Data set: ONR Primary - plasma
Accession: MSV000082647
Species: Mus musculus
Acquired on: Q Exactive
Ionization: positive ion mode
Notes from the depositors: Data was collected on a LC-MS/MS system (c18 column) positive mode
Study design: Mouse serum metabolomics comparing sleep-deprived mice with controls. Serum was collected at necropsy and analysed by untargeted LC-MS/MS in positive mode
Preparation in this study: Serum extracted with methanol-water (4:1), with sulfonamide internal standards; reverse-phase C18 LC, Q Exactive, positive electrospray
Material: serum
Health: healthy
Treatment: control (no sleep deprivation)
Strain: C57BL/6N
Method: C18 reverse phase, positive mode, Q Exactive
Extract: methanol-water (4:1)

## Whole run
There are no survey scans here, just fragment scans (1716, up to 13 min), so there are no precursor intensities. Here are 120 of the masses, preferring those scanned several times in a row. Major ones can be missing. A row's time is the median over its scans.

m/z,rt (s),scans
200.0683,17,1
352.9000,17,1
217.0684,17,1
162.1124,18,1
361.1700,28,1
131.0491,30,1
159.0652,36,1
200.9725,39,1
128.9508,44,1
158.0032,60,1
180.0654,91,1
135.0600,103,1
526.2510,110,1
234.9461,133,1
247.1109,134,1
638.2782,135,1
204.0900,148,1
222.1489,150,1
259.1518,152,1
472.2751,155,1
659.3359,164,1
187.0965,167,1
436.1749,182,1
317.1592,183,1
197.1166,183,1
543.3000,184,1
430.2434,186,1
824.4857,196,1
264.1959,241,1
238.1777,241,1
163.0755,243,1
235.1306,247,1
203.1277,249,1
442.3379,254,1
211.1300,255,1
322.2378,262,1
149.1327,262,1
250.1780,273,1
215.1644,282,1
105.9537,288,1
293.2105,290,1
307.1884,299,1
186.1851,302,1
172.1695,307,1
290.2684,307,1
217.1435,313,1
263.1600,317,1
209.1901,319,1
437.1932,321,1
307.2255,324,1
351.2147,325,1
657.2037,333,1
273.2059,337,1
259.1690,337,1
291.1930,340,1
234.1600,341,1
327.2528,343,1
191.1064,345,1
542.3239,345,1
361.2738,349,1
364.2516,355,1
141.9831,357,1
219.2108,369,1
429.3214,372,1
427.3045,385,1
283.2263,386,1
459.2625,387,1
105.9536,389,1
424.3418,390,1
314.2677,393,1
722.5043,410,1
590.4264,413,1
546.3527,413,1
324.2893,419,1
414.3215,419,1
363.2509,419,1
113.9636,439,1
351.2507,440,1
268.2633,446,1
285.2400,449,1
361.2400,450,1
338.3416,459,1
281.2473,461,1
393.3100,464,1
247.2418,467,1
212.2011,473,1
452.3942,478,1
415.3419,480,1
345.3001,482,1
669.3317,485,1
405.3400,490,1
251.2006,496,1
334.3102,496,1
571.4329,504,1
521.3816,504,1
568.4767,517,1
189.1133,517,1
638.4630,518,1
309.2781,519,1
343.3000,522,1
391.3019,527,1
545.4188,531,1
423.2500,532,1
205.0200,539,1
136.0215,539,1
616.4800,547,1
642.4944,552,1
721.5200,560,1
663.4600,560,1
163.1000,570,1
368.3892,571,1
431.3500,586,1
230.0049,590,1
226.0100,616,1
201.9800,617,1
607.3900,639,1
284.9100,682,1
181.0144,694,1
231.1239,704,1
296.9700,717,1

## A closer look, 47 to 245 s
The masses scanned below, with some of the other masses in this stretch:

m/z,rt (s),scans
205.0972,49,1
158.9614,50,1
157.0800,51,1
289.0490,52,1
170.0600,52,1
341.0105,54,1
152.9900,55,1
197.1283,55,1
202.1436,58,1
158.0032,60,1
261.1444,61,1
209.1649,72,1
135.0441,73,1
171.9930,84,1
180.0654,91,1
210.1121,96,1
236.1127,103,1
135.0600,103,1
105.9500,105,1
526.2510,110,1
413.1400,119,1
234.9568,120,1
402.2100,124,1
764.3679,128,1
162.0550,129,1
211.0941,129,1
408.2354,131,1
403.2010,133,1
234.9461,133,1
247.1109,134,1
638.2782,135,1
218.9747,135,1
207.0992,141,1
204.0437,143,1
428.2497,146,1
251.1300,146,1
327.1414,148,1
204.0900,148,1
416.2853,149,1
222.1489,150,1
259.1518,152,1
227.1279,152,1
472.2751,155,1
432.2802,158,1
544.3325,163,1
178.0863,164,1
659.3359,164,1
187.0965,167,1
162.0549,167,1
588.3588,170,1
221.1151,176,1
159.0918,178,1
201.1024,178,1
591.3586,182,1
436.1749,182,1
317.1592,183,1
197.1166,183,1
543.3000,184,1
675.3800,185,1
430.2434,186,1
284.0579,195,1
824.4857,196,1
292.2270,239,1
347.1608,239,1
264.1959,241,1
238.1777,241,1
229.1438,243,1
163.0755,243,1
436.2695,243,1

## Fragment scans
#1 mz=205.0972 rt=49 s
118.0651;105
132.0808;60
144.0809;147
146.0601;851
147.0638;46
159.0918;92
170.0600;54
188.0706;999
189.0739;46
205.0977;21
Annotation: Level 2: Tryptophan | C11H12N2O2 | [M+H]+ | NC(Cc1c[nH]c2ccccc12)C(=O)O The spectrum does not separate it from O=C(O)CNCc1c[nH]c2ccccc12.
Peak formulas, by exact mass: 118.0651 C8H8N+; 132.0808 C9H10N+; 144.0809 C10H10N+; 146.0601 C9H8NO+; 159.0918 C10H11N2+; 170.0600 C11H8NO+; 188.0706 C11H10NO2+; 205.0977 precursor

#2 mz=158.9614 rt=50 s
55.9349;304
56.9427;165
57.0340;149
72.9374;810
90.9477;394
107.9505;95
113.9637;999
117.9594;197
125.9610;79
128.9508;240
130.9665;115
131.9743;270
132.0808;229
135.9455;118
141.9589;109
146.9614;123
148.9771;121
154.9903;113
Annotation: Reads as salt cluster ion.

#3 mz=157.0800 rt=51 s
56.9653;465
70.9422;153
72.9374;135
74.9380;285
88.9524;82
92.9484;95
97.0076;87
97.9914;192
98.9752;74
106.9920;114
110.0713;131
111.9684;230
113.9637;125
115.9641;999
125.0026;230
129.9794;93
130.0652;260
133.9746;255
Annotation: No formula scored well. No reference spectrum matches.

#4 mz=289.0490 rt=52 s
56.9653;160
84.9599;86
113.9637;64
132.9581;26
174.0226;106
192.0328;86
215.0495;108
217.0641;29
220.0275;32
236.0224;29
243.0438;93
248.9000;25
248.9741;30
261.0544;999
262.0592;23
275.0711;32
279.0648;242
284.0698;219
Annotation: Precursor loses CO to 261.0544, C2H2O3 to 215.0495. Formula candidates: C10H13N2O6S+, score 0.36. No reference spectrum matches.

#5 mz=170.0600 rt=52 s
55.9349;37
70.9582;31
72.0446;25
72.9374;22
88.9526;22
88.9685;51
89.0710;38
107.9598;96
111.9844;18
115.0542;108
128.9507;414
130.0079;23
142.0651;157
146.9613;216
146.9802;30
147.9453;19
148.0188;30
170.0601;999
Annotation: The ion is C11H8NO+.

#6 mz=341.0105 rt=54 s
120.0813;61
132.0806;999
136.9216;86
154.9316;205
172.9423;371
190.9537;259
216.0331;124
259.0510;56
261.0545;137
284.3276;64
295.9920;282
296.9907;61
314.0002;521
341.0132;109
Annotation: Precursor loses HCN to 314.0002, SO3 to 261.0545. Low-mass fragments fit 132.0806 C9H10N+, 120.0813 C8H10N+. Formula candidates: C12H10ClN4O4S+, score 0.16. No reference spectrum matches.

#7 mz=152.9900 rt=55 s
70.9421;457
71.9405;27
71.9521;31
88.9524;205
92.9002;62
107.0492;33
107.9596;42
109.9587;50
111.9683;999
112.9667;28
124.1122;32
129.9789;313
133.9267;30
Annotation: Reads as inorganic or metal-containing ion.

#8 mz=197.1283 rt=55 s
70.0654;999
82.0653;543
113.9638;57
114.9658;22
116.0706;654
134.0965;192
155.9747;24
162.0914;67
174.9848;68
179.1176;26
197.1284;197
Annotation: The ion is C10H17N2O2+.
Peak formulas, by exact mass: 70.0654 C4H8N+; 82.0653 C5H8N+; 116.0706 C5H10NO2+; 134.0965 C9H12N+; 162.0914 C10H12NO+; 197.1284 precursor

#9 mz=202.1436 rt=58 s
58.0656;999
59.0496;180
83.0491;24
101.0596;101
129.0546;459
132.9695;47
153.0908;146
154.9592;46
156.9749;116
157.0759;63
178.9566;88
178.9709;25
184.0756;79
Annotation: The ion is C10H20NO3+.
Peak formulas, by exact mass: 58.0656 C3H8N+; 59.0496 C3H7O+; 101.0596 C5H9O2+; 129.0546 C6H9O3+; 153.0908 C9H13O2+

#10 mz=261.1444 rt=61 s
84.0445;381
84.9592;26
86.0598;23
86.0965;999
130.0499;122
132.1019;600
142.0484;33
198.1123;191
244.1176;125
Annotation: gamma-Glutamylleucine, C11H20N2O5, [M+H]+, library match (level 2). SMILES CC(C)CC(NC(=O)CCC(N)C(=O)O)C(=O)O Regioisomers cannot be ruled out by MS2.
Peak formulas, by exact mass: 84.0445 C4H6NO+; 86.0598 C4H8NO+; 86.0965 C5H12N+; 130.0499 C5H8NO3+; 132.1019 C6H14NO2+; 198.1123 C10H16NO3+; 244.1176 C11H18NO5+

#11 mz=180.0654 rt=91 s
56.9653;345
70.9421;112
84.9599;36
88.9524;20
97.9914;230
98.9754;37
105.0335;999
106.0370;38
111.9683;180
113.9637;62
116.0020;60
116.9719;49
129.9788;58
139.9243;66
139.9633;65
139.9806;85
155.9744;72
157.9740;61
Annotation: The ion is C9H10NO3+.
Peak formulas, by exact mass: 105.0335 C7H5O+

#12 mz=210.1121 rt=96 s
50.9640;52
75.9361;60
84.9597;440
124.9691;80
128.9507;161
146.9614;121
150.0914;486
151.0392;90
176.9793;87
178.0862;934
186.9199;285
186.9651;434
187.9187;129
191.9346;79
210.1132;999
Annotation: Likely formula C11H15NO3 ([M+H]+, ion C11H16NO3+).

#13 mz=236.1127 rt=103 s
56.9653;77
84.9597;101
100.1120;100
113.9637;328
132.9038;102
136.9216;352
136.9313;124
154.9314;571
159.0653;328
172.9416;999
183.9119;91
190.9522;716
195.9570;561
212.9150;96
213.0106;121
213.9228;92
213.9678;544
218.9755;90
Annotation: Reads as inorganic or metal-containing ion.

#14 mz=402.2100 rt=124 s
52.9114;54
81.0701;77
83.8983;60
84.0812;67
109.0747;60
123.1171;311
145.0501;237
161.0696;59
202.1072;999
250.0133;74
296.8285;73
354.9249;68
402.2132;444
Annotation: Likely formula C19H31NO8 ([M+H]+, ion C19H32NO8+).
Peak formulas, by exact mass: 81.0701 C6H9+; 84.0812 C5H10N+; 123.1171 C9H15+; 145.0501 C6H9O4+; 202.1072 C9H16NO4+; 402.2132 precursor
Ranked candidates for C19H31NO8 [M+H]+: CC1(C)CC(OC(=O)CCC(=O)O)CC(C)(C)N1CCOC(=O)CCC(=O)O (in silico), p=0.22; none of these, p=0.78

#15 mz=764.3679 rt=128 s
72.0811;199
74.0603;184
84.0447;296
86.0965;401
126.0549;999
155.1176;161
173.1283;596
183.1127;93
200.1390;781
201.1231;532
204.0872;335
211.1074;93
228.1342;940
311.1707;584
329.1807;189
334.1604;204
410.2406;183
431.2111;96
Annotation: Likely formula C31H53N7O15 ([M+H]+, ion C31H54N7O15+).
Peak formulas, by exact mass: 72.0811 C4H10N+; 74.0603 C3H8NO+; 84.0447 C4H6NO+; 86.0965 C5H12N+; 126.0549 C6H8NO2+; 155.1176 C8H15N2O+; 173.1283 C8H17N2O2+; 183.1127 C9H15N2O2+; 200.1390 C9H18N3O2+; 201.1231 C9H17N2O3+; 211.1074 C10H15N2O3+; 228.1342 C10H18N3O3+; 410.2406 C19H32N5O5+

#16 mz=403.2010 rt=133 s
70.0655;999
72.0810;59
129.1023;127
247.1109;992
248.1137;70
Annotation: Likely formula C17H30N4O5S ([M+H]+, ion C17H31N4O5S+).
Peak formulas, by exact mass: 70.0655 C4H8N+; 72.0810 C4H10N+; 129.1023 C6H13N2O+; 247.1109 C10H19N2O3S+
Ranked candidates for C17H30N4O5S [M+H]+: CSCCC(NC(=O)C1CCCN1C(=O)C(NC(=O)CN)C(C)C)C(=O)O (in silico), p=0.22; none of these, p=0.78

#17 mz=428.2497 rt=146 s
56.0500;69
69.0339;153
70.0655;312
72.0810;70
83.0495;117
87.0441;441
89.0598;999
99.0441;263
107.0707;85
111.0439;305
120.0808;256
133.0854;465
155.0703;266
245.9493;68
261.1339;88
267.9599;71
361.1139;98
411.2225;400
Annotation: The ion is C18H38NO10+.
Peak formulas, by exact mass: 69.0339 C4H5O+; 83.0495 C5H7O+; 87.0441 C4H7O2+; 89.0598 C4H9O2+; 99.0441 C5H7O2+; 107.0707 C4H11O3+; 111.0439 C6H7O2+; 133.0854 C6H13O3+; 155.0703 C8H11O3+; 411.2225 C18H35O10+

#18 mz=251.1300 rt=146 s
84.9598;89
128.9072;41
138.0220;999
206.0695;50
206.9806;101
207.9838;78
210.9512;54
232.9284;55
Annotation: Formula candidates: C15H15N4+, score 0.20. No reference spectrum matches.

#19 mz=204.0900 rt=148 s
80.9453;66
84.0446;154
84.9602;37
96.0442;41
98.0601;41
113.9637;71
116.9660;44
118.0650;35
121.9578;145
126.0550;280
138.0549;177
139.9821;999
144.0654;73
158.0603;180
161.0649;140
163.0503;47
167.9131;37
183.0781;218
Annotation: Low-mass fragments fit 138.0549 C7H8NO2+, 84.0446 C4H6NO+. No formula scored well. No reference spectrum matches.

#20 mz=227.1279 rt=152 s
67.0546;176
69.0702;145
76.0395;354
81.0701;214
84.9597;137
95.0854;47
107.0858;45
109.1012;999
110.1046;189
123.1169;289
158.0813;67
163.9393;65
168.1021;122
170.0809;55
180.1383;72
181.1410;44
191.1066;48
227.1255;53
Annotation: Likely formula C12H18O4 ([M+H]+, ion C12H19O4+).
Peak formulas, by exact mass: 67.0546 C5H7+; 69.0702 C5H9+; 81.0701 C6H9+; 95.0854 C7H11+; 107.0858 C8H11+; 109.1012 C8H13+; 123.1169 C9H15+; 191.1066 C12H15O2+; 227.1255 precursor

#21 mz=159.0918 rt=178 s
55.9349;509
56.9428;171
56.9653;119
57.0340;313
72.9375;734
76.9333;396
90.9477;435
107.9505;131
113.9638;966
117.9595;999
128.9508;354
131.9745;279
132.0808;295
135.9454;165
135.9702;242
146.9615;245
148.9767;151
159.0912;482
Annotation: Ion formula probably C10H11N2+. The call may need more than this one scan. Some main peaks are unassigned, so the spectrum may be mixed.

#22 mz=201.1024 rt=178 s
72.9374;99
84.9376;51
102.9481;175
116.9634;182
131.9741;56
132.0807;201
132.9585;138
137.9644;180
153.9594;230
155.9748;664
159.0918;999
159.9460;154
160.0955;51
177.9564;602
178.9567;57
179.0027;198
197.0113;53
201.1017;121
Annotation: Ion formula probably C12H13N2O+. The call may need more than this one scan. Some main peaks are unassigned, so the spectrum may be mixed.

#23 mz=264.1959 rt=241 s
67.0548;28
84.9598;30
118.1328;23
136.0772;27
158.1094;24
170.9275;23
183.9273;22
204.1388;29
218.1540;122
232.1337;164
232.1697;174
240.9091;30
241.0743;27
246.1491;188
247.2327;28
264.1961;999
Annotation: Ion formula probably C16H26NO2+.

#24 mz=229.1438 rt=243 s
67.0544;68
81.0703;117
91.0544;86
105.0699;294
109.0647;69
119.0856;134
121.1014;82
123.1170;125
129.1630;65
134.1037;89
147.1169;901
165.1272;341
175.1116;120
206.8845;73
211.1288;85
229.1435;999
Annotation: [M+H]+ of C12H20O4. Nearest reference: FA 12:2;O2; the fit is partial.
Peak formulas, by exact mass: 67.0544 C5H7+; 81.0703 C6H9+; 91.0544 C7H7+; 105.0699 C8H9+; 109.0647 C7H9O+; 119.0856 C9H11+; 121.1014 C9H13+; 123.1170 C9H15+; 147.1169 C11H15+; 165.1272 C11H17O+; 175.1116 C12H15O+; 229.1435 precursor

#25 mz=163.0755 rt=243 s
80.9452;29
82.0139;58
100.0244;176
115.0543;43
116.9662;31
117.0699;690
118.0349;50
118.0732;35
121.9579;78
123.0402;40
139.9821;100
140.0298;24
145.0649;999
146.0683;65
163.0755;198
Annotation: Likely formula C10H10O2 ([M+H]+, ion C10H11O2+).
Peak formulas, by exact mass: 115.0543 C9H7+; 117.0699 C9H9+; 145.0649 C10H9O+; 163.0755 precursor

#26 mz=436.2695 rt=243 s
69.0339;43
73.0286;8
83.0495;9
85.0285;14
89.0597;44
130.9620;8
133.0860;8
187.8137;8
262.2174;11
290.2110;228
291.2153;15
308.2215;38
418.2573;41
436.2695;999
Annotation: The ion is C24H38NO6+.
Peak formulas, by exact mass: 69.0339 C4H5O+; 85.0285 C4H5O2+; 262.2174 C17H28NO+; 290.2110 C18H28NO2+; 308.2215 C18H30NO3+; 418.2573 C24H36NO5+; 436.2695 precursor

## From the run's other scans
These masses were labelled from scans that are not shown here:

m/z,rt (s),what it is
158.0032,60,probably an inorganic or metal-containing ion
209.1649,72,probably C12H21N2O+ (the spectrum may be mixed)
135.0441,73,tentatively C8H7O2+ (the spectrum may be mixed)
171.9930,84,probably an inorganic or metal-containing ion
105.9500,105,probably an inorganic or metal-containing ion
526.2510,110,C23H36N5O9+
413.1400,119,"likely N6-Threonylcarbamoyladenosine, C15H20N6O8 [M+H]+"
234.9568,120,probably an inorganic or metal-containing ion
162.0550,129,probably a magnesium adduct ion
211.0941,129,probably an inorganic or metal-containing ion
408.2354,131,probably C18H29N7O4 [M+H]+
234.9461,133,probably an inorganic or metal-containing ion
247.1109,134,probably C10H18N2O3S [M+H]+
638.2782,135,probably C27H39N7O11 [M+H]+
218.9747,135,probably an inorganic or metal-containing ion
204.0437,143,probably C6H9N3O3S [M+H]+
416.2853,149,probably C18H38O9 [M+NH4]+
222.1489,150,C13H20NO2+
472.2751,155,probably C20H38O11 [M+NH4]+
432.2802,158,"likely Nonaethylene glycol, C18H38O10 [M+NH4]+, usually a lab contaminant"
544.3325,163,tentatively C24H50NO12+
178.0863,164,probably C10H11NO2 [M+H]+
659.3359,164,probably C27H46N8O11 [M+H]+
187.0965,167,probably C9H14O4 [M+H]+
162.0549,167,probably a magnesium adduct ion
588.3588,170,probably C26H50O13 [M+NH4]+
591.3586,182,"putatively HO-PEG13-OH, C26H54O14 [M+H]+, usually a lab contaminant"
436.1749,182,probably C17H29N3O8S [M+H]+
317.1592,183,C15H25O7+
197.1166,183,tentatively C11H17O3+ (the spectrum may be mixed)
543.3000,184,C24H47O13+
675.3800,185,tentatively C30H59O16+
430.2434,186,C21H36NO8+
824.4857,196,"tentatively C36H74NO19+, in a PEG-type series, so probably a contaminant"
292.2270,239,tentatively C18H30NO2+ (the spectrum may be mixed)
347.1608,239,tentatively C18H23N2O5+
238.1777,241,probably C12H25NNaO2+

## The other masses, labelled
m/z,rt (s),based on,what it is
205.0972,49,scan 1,"putatively Tryptophan or an isomer, C11H12N2O2 [M+H]+"
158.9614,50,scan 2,probably a salt cluster ion
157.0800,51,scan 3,unassigned
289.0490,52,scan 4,unassigned
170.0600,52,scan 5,probably C11H8NO+
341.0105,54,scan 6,unassigned
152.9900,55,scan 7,probably an inorganic or metal-containing ion
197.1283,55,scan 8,C10H17N2O2+
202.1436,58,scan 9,C10H20NO3+
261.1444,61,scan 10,"putatively gamma-Glutamylleucine or an isomer, C11H20N2O5 [M+H]+"
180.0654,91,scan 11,C9H10NO3+
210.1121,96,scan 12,probably C11H15NO3 [M+H]+
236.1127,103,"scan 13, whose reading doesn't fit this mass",unassigned
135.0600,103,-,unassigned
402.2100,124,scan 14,probably C19H31NO8 [M+H]+
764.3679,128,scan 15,probably C31H53N7O15 [M+H]+
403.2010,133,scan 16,probably C17H30N4O5S [M+H]+
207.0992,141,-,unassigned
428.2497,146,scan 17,C18H38NO10+
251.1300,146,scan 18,unassigned
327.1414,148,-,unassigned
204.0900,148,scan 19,unassigned
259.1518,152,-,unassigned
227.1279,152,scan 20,probably C12H18O4 [M+H]+
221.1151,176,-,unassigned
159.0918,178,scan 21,tentatively C10H11N2+ (the spectrum may be mixed)
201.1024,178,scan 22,tentatively C12H13N2O+ (the spectrum may be mixed)
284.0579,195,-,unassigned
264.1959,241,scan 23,tentatively C16H26NO2+
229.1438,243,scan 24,"tentatively FA 12:2;O2 or an isomer, C12H20O4 [M+H]+"
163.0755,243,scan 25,probably C10H10O2 [M+H]+
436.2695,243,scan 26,C24H38NO6+